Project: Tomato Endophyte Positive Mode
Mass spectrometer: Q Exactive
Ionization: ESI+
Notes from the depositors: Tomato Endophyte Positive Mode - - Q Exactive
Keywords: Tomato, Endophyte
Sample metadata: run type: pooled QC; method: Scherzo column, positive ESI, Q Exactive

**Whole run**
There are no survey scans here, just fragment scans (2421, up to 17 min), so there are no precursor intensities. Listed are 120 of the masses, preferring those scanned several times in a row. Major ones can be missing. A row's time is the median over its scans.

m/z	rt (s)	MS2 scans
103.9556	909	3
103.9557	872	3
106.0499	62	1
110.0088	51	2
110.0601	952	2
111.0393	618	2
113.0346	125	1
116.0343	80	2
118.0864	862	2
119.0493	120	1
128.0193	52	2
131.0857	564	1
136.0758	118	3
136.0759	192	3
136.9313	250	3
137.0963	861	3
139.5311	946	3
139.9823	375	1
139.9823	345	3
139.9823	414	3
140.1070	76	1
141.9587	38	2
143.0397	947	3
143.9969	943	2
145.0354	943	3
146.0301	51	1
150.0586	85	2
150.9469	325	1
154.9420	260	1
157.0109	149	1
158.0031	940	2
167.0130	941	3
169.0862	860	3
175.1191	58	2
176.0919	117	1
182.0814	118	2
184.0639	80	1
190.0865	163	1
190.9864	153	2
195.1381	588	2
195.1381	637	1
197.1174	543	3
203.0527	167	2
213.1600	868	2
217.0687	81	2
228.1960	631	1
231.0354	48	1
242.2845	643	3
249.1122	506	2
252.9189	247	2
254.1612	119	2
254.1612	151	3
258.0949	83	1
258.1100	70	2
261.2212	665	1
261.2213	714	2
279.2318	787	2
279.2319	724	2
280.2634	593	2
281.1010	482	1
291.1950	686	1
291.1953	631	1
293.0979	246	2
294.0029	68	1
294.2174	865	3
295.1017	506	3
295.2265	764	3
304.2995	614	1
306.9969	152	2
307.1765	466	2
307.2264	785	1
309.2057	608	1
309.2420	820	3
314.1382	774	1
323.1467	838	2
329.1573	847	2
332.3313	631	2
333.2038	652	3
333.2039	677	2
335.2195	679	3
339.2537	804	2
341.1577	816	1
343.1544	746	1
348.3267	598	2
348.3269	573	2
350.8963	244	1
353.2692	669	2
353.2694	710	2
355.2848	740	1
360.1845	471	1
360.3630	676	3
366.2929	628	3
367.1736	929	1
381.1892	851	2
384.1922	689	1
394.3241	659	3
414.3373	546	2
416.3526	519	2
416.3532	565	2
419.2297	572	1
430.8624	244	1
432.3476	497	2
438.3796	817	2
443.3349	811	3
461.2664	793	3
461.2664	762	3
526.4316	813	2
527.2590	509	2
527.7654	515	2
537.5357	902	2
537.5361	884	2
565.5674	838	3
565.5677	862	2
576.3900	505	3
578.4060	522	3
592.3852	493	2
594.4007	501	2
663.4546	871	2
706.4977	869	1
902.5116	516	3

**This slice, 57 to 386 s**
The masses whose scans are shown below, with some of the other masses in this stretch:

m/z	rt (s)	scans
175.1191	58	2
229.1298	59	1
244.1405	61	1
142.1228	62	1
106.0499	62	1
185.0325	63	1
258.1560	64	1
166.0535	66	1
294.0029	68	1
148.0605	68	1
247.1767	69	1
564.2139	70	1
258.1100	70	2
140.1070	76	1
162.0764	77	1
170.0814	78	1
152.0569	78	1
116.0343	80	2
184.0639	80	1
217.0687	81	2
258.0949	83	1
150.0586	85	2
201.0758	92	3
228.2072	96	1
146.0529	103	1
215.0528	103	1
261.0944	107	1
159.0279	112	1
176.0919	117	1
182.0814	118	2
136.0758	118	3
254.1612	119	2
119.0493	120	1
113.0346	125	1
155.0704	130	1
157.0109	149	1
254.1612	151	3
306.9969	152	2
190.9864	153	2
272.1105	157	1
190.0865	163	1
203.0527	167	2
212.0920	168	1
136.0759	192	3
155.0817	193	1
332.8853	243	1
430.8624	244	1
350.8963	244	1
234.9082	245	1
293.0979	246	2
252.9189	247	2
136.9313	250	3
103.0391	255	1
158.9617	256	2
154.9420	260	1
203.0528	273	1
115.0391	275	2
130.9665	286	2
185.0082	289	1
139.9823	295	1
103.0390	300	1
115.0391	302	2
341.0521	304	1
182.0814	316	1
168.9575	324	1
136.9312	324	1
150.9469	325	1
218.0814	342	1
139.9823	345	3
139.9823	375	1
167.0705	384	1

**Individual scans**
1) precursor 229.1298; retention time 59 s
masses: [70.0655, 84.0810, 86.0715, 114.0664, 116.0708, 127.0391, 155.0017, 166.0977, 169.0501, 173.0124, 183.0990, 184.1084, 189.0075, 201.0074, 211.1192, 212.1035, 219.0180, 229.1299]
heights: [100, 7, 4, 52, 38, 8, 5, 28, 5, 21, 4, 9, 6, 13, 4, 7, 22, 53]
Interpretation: Likely CC1NC(=NCCCC(N)C(=O)O)N=C1O (C9H16N4O3, [M+H]+).
Assigned peaks: 70.0655: C4H8N+; 84.0810: C5H10N+; 86.0715: C3H8N3+; 114.0664: C4H8N3O+ (piece *N=C1N=C(O)C(C)N1); 116.0708: C5H10NO2+ (piece *CCCC(N)C(=O)O); 127.0391: C6H7O3+; 166.0977: C8H12N3O+ (CH5NO2 lost); 184.1084: C8H14N3O2+ (CH3NO lost); 211.1192: C9H15N4O2+ (H2O lost); 212.1035: C9H14N3O3+ (NH3 lost); 229.1299: C9H17N4O3+ precursor
Ranked candidates for C9H16N4O3 [M+H]+: 84% CC1NC(=NCCCC(N)C(=O)O)N=C1O; 16% something else

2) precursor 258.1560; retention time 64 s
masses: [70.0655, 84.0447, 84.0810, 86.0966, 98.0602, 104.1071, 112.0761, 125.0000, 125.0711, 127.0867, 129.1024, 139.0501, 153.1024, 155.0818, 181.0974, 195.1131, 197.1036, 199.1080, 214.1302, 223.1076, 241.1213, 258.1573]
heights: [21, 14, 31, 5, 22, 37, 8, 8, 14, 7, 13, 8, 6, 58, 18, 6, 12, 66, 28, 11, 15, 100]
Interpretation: Likely formula C10H19N5O3 ([M+H]+, ion C10H20N5O3+).
Assigned peaks: 70.0655: C4H8N+; 84.0447: C4H6NO+; 84.0810: C5H10N+; 86.0966: C5H12N+; 98.0602: C5H8NO+; 104.1071: C5H14NO+; 112.0761: C6H10NO+; 125.0711: C6H9N2O+; 127.0867: C6H11N2O+; 129.1024: C6H13N2O+; 139.0501: C6H7N2O2+; 153.1024: C8H13N2O+; 155.0818: C7H11N2O2+; 181.0974: C9H13N2O2+ (CH7N3O lost); 197.1036: C8H13N4O2+ (C2H7NO lost); 199.1080: C9H15N2O3+ (CH5N3 lost); 214.1302: C8H16N5O2+ (C2H4O lost); 258.1573: C10H20N5O3+ precursor
Ranked candidates for C10H19N5O3 [M+H]+: 16% CC(O)C1NC(=O)C(CCCNC(=N)N)NC1=O (in silico); 84% something else

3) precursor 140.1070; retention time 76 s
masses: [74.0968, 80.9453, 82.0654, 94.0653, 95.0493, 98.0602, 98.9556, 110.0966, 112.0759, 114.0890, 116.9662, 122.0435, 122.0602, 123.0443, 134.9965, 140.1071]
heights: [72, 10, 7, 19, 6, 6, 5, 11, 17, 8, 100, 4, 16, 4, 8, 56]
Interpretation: Tentative composition C8H14NO+.

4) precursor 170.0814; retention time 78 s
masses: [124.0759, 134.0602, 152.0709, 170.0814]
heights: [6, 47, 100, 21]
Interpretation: Likely pyridoxine, Cc1ncc(CO)c(CO)c1O (C8H11NO3, [M+H]+). Likely class: Pyridines and derivatives.
Assigned peaks: 124.0759: C7H10NO+ (CH2O2 lost); 134.0602: C8H8NO+ (2 H2O lost); 152.0709: C8H10NO2+ (H2O lost); 170.0814: C8H12NO3+ precursor
Ranked candidates for C8H11NO3 [M+H]+: 90% pyridoxine, Cc1ncc(CO)c(CO)c1O; 10% something else

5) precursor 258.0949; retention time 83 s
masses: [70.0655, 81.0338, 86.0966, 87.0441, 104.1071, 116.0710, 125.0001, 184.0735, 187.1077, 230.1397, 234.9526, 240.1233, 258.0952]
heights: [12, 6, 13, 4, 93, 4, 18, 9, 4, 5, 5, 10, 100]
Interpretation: By mass alone: 104.1071 C5H14NO+, 86.0966 C5H12N+, 81.0338 C5H5O+, 70.0655 C4H8N+. Tentative formulas, best first: C15H16NOS+, score 0.27; C9H17NNaO6+, score 0.16. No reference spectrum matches.

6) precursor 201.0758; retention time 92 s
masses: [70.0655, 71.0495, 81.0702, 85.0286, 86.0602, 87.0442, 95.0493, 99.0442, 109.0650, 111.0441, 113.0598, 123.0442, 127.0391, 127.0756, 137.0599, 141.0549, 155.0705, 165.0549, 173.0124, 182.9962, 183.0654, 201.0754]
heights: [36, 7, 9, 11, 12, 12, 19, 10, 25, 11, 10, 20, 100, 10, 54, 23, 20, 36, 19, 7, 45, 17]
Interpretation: Losses from the precursor: H2O to 183.0654, 2 H2O to 165.0549, C2H4O2 to 141.0549, CH2O2 + H2O to 137.0599. By mass alone: 155.0705 C8H11O3+, 141.0549 C7H9O3+, 127.0756 C7H11O2+, 127.0391 C6H7O3+, 123.0442 C7H7O2+, 113.0598 C6H9O2+, 111.0441 C6H7O2+, 109.0650 C7H9O+, 99.0442 C5H7O2+, 95.0493 C6H7O+, 87.0442 C4H7O2+, 85.0286 C4H5O2+, 81.0702 C6H9+, 71.0495 C4H7O+, 70.0655 C4H8N+. No formula scored well. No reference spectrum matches.

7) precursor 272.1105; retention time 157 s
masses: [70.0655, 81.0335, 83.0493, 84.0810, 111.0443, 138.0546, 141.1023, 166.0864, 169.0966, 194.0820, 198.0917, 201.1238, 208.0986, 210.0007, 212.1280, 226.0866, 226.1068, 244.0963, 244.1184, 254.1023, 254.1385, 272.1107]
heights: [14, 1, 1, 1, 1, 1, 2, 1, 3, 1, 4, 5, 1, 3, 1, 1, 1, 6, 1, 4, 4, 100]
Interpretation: By mass alone: 141.1023 C7H13N2O+, 84.0810 C5H10N+, 83.0493 C5H7O+, 81.0335 C5H5O+, 70.0655 C4H8N+. No formula scored well. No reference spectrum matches.

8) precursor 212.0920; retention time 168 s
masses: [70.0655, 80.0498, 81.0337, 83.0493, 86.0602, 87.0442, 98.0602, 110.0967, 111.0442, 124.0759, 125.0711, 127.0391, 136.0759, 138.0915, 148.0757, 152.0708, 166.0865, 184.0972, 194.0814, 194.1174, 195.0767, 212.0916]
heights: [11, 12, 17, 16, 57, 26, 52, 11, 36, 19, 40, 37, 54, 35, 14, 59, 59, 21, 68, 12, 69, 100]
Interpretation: Ion formula C10H14NO4+; adduct and structure open.
Assigned peaks: 70.0655: C4H8N+; 80.0498: C5H6N+; 81.0337: C5H5O+; 83.0493: C5H7O+; 86.0602: C4H8NO+; 87.0442: C4H7O2+; 98.0602: C5H8NO+; 110.0967: C7H12N+; 111.0442: C6H7O2+; 124.0759: C7H10NO+ (C3H4O3 lost); 127.0391: C6H7O3+ (C4H7NO lost); 136.0759: C8H10NO+ (C2H4O3 lost); 138.0915: C8H12NO+ (C2H2O3 lost); 148.0757: C9H10NO+ (CH2O2 + H2O lost); 152.0708: C8H10NO2+ (C2H4O2 lost); 166.0865: C9H12NO2+ (CH2O2 lost); 184.0972: C9H14NO3+ (CO lost); 194.0814: C10H12NO3+ (H2O lost); 212.0916: C10H14NO4+ precursor

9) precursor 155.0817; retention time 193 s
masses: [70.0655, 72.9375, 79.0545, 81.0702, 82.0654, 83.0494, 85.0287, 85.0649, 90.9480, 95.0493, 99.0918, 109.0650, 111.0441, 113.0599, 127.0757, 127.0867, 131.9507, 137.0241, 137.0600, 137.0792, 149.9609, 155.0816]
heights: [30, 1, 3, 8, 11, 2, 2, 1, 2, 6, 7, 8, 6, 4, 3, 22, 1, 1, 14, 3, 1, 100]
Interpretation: [M+H]+ of C7H10N2O2; probably Cyclo-prolylglycine, O=C1NCC(=O)N2CCCC12 or a near isomer.
Assigned peaks: 70.0655: C4H8N+ (C3H3NO2 lost); 79.0545: C6H7+ (CH4N2O2 lost); 81.0702: C6H9+ (CH2N2O2 lost); 82.0654: C5H8N+ (C2H3NO2 lost); 83.0494: C5H7O+ (C2H4N2O lost); 85.0287: C4H5O2+ (C3H6N2 lost); 85.0649: C5H9O+ (C2H2N2O lost); 95.0493: C6H7O+ (CH4N2O lost); 99.0918: C5H11N2+ (C2O2 lost); 111.0441: C6H7O2+ (CH4N2 lost); 113.0599: C6H9O2+ (CH2N2 lost); 127.0867: C6H11N2O+ (CO lost); 155.0816: C7H11N2O2+ precursor

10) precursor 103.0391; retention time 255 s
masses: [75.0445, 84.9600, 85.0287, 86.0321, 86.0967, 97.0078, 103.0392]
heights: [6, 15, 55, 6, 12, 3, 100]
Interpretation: Losses from the precursor: H2O to 85.0287, CO to 75.0445. By mass alone: 85.0287 C4H5O2+, 75.0445 C3H7O2+. No formula scored well. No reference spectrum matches.

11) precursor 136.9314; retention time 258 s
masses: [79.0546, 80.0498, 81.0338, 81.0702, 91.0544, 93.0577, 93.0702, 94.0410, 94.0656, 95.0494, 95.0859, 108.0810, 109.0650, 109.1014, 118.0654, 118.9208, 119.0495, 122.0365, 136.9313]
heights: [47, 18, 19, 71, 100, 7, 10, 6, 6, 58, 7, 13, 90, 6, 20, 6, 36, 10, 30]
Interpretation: No formula scored well. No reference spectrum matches.

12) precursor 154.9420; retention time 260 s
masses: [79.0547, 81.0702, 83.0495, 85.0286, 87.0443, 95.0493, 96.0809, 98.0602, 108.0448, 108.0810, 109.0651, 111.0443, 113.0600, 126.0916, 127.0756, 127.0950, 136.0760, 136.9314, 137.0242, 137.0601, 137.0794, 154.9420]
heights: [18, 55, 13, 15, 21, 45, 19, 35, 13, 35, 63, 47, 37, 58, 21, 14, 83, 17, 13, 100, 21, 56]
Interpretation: Losses from the precursor: H2O to 136.9314. No formula scored well. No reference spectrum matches.

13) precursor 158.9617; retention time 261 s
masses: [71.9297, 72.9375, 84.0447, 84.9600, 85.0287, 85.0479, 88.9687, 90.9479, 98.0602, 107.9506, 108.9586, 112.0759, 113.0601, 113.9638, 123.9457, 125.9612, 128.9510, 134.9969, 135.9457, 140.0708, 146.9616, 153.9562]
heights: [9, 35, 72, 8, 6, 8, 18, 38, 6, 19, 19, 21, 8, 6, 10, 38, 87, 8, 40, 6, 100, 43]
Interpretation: Likely salt cluster ion.

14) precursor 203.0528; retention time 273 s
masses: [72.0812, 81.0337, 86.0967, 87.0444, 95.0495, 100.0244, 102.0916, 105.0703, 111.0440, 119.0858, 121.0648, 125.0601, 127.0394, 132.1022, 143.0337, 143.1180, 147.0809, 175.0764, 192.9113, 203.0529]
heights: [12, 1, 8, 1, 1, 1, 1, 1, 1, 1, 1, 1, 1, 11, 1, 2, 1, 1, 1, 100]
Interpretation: No formula scored well. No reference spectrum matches.

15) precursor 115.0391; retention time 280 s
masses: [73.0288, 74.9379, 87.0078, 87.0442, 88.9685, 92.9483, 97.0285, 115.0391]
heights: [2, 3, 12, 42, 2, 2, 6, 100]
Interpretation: Likely formula C5H6O3 ([M+H]+, ion C5H7O3+).
Assigned peaks: 73.0288: C3H5O2+ (C2H2O lost); 87.0078: C3H3O3+ (C2H4 lost); 87.0442: C4H7O2+ (CO lost); 97.0285: C5H5O2+ (H2O lost); 115.0391: C5H7O3+ precursor
Ranked candidates for C5H6O3 [M+H]+: 10% 2,3-dihydro-1,4-dioxepin-5-one, O=C1C=COCCO1; 3% 2H-pyran-4,5-diol, OC1=CCOC=C1O; 87% something else

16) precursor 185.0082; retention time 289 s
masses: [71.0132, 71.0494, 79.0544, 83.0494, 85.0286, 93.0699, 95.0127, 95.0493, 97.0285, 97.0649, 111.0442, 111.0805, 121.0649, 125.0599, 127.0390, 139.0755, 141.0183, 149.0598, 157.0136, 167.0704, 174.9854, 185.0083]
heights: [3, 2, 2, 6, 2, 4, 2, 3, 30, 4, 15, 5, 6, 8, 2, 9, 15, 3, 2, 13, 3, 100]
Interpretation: Likely Chelidonic acid, O=C(O)c1cc(=O)cc(C(=O)O)o1 (C7H4O6, [M+H]+).

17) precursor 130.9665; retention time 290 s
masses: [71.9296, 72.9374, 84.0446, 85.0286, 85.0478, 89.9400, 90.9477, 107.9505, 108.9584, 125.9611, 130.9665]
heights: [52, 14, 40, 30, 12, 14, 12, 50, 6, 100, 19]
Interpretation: Likely inorganic or metal-containing ion.

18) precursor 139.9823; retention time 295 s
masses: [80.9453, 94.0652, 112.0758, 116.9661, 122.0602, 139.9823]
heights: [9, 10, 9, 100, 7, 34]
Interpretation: No formula scored well. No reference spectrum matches.

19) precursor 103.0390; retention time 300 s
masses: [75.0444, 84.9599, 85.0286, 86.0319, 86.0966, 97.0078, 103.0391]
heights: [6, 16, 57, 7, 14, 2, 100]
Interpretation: Losses from the precursor: H2O to 85.0286, CO to 75.0444. By mass alone: 85.0286 C4H5O2+, 75.0444 C3H7O2+. No formula scored well. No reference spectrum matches.

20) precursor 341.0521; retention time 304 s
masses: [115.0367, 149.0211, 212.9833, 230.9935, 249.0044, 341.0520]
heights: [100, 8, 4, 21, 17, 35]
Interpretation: [M+Na]+ of C9H18O10S; probably O=S(=O)(O)CC1OC(OCC(O)CO)C(O)C(O)C1O or a near isomer.
Assigned peaks: 115.0367: C3H8NaO3+; 249.0044: C6H10NaO7S+ (C3H8O3 lost); 341.0520: C9H18NaO10S+ precursor

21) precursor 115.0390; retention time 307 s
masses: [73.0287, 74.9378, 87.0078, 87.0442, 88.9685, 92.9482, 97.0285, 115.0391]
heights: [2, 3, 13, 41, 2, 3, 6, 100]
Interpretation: Likely formula C5H6O3 ([M+H]+, ion C5H7O3+).
Assigned peaks: 73.0287: C3H5O2+ (C2H2O lost); 87.0078: C3H3O3+ (C2H4 lost); 87.0442: C4H7O2+ (CO lost); 97.0285: C5H5O2+ (H2O lost); 115.0391: C5H7O3+ precursor
Ranked candidates for C5H6O3 [M+H]+: 10% 2,3-dihydro-1,4-dioxepin-5-one, O=C1C=COCCO1; 3% 2H-pyran-4,5-diol, OC1=CCOC=C1O; 87% something else

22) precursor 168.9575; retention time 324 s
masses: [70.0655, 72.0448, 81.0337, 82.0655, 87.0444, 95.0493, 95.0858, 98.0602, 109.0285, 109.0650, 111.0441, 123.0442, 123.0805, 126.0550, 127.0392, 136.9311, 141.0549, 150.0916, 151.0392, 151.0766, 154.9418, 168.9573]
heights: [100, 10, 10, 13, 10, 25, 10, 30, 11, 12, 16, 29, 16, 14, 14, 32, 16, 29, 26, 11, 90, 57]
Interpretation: Likely metal adduct ion. This scan alone may not settle the call.

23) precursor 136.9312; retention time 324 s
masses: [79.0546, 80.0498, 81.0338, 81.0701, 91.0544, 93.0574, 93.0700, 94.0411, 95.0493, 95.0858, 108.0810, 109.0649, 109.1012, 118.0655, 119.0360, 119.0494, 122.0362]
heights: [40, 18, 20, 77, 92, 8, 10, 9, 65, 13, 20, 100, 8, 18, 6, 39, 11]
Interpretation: No formula scored well. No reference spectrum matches.

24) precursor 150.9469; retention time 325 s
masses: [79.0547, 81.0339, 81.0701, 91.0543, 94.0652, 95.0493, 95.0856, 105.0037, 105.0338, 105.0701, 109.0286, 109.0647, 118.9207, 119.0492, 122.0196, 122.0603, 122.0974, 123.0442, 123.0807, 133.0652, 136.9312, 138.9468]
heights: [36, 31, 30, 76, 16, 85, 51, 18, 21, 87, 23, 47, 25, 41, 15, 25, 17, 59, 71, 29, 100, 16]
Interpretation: Losses from the precursor: CH4O to 118.9207. No formula scored well. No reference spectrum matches.

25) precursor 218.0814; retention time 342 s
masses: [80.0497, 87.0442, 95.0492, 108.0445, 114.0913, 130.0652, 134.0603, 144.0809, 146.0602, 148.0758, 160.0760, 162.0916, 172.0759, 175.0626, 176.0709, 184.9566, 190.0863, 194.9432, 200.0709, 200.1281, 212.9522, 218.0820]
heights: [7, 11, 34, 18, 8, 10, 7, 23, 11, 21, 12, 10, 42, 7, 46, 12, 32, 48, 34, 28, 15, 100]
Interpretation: Ion formula C12H12NO3+; adduct and structure open.
Assigned peaks: 80.0497: C5H6N+; 87.0442: C4H7O2+; 95.0492: C6H7O+; 108.0445: C6H6NO+; 130.0652: C9H8N+ (C3H4O3 lost); 134.0603: C8H8NO+ (C4H4O2 lost); 144.0809: C10H10N+ (C2H2O3 lost); 146.0602: C9H8NO+ (C3H4O2 lost); 148.0758: C9H10NO+ (C3H2O2 lost); 160.0760: C10H10NO+ (C2H2O2 lost); 162.0916: C10H12NO+ (C2O2 lost); 172.0759: C11H10NO+ (CH2O2 lost); 175.0626: C10H9NO2+•; 176.0709: C10H10NO2+ (C2H2O lost); 190.0863: C11H12NO2+ (CO lost); 200.0709: C12H10NO2+ (H2O lost); 218.0820: C12H12NO3+ precursor
Ranked candidates: 19% O=Cc1ccc(CO)n1Cc1ccc(CO)o1 as [M+H-H2O]+; 3% 7-hydroxy-4,4a,6,7-tetrahydrophenoxazin-3-one, O=C1C=CC2=NC3=C(CC(O)C=C3)OC2C1 as [M+H]+; 78% something else

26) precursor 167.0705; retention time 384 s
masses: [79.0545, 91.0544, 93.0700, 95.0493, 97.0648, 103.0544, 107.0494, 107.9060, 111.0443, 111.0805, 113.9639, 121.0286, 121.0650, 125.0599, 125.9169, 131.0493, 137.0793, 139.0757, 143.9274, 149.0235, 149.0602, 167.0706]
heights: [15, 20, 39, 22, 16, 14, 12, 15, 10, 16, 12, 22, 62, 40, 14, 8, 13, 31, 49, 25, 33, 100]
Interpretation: Likely formula C9H10O3 ([M+H]+, ion C9H11O3+).
Assigned peaks: 79.0545: C6H7+ (C3H4O3 lost); 91.0544: C7H7+ (C2H4O3 lost); 93.0700: C7H9+ (C2H2O3 lost); 95.0493: C6H7O+ (C3H4O2 lost); 97.0648: C6H9O+ (C3H2O2 lost); 103.0544: C8H7+ (CH2O2 + H2O lost); 107.0494: C7H7O+ (C2H4O2 lost); 111.0443: C6H7O2+ (C3H4O lost); 111.0805: C7H11O+ (C2O2 lost); 121.0286: C7H5O2+ (C2H6O lost); 121.0650: C8H9O+ (CH2O2 lost); 125.0599: C7H9O2+ (C2H2O lost); 131.0493: C9H7O+ (2 H2O lost); 139.0757: C8H11O2+ (CO lost); 149.0602: C9H9O2+ (H2O lost); 167.0706: C9H11O3+ precursor

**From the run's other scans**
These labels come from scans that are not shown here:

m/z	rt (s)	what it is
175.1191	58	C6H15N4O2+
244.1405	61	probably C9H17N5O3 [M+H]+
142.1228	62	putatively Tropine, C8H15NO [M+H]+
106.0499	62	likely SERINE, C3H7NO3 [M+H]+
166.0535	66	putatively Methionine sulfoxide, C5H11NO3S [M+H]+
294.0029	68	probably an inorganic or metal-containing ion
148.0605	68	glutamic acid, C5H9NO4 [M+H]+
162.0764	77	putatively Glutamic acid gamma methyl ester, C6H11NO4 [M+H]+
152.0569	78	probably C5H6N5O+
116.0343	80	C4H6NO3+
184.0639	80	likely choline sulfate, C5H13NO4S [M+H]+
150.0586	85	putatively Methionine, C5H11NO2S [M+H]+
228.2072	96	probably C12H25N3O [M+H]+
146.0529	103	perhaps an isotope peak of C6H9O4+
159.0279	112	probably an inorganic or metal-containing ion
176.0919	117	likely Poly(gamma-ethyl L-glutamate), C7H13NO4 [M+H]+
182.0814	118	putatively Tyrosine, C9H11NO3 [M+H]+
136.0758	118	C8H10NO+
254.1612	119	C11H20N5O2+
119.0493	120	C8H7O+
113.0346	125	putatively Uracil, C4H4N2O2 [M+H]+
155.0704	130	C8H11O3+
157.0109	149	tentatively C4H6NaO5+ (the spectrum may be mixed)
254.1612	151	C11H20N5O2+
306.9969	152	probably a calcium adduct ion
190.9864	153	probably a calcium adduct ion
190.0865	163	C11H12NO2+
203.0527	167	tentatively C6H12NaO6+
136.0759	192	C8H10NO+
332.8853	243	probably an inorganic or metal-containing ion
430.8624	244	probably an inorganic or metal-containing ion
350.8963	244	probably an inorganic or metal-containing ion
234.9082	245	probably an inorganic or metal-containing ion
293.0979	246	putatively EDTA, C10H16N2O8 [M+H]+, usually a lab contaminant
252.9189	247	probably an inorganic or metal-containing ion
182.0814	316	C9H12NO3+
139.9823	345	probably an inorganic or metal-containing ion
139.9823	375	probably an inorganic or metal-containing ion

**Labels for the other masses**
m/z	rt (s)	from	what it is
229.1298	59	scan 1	likely CC1NC(=NCCCC(N)C(=O)O)N=C1O, C9H16N4O3 [M+H]+
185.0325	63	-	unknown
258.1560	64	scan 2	probably C10H19N5O3 [M+H]+
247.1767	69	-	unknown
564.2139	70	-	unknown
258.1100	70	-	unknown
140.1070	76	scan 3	tentatively C8H14NO+
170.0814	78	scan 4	likely pyridoxine, C8H11NO3 [M+H]+
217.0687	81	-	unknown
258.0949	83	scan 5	unknown
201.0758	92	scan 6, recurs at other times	unknown (perhaps background, or a peak's tail)
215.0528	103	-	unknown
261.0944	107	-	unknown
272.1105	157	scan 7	unknown
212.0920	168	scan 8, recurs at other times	C10H14NO4+ (perhaps background, or a peak's tail)
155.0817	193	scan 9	likely Cyclo-prolylglycine or an isomer, C7H10N2O2 [M+H]+
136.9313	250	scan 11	unknown
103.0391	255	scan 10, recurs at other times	unknown (perhaps background, or a peak's tail)
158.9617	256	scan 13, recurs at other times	probably a salt cluster ion (perhaps background, or a peak's tail)
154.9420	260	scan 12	unknown
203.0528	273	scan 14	unknown
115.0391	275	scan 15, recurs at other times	probably C5H6O3 [M+H]+ (perhaps background, or a peak's tail)
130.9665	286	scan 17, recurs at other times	probably an inorganic or metal-containing ion (perhaps background, or a peak's tail)
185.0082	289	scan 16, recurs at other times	likely Chelidonic acid, C7H4O6 [M+H]+ (perhaps background, or a peak's tail)
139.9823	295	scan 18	unknown
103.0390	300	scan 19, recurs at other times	unknown (perhaps background, or a peak's tail)
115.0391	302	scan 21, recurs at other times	probably C5H6O3 [M+H]+ (perhaps background, or a peak's tail)
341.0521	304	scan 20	likely O=S(=O)(O)CC1OC(OCC(O)CO)C(O)C(O)C1O or an isomer, C9H18O10S [M+Na]+
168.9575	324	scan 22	probably a metal adduct ion
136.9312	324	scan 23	unknown
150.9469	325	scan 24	unknown
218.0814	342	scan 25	C12H12NO3+
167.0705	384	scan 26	probably C9H10O3 [M+H]+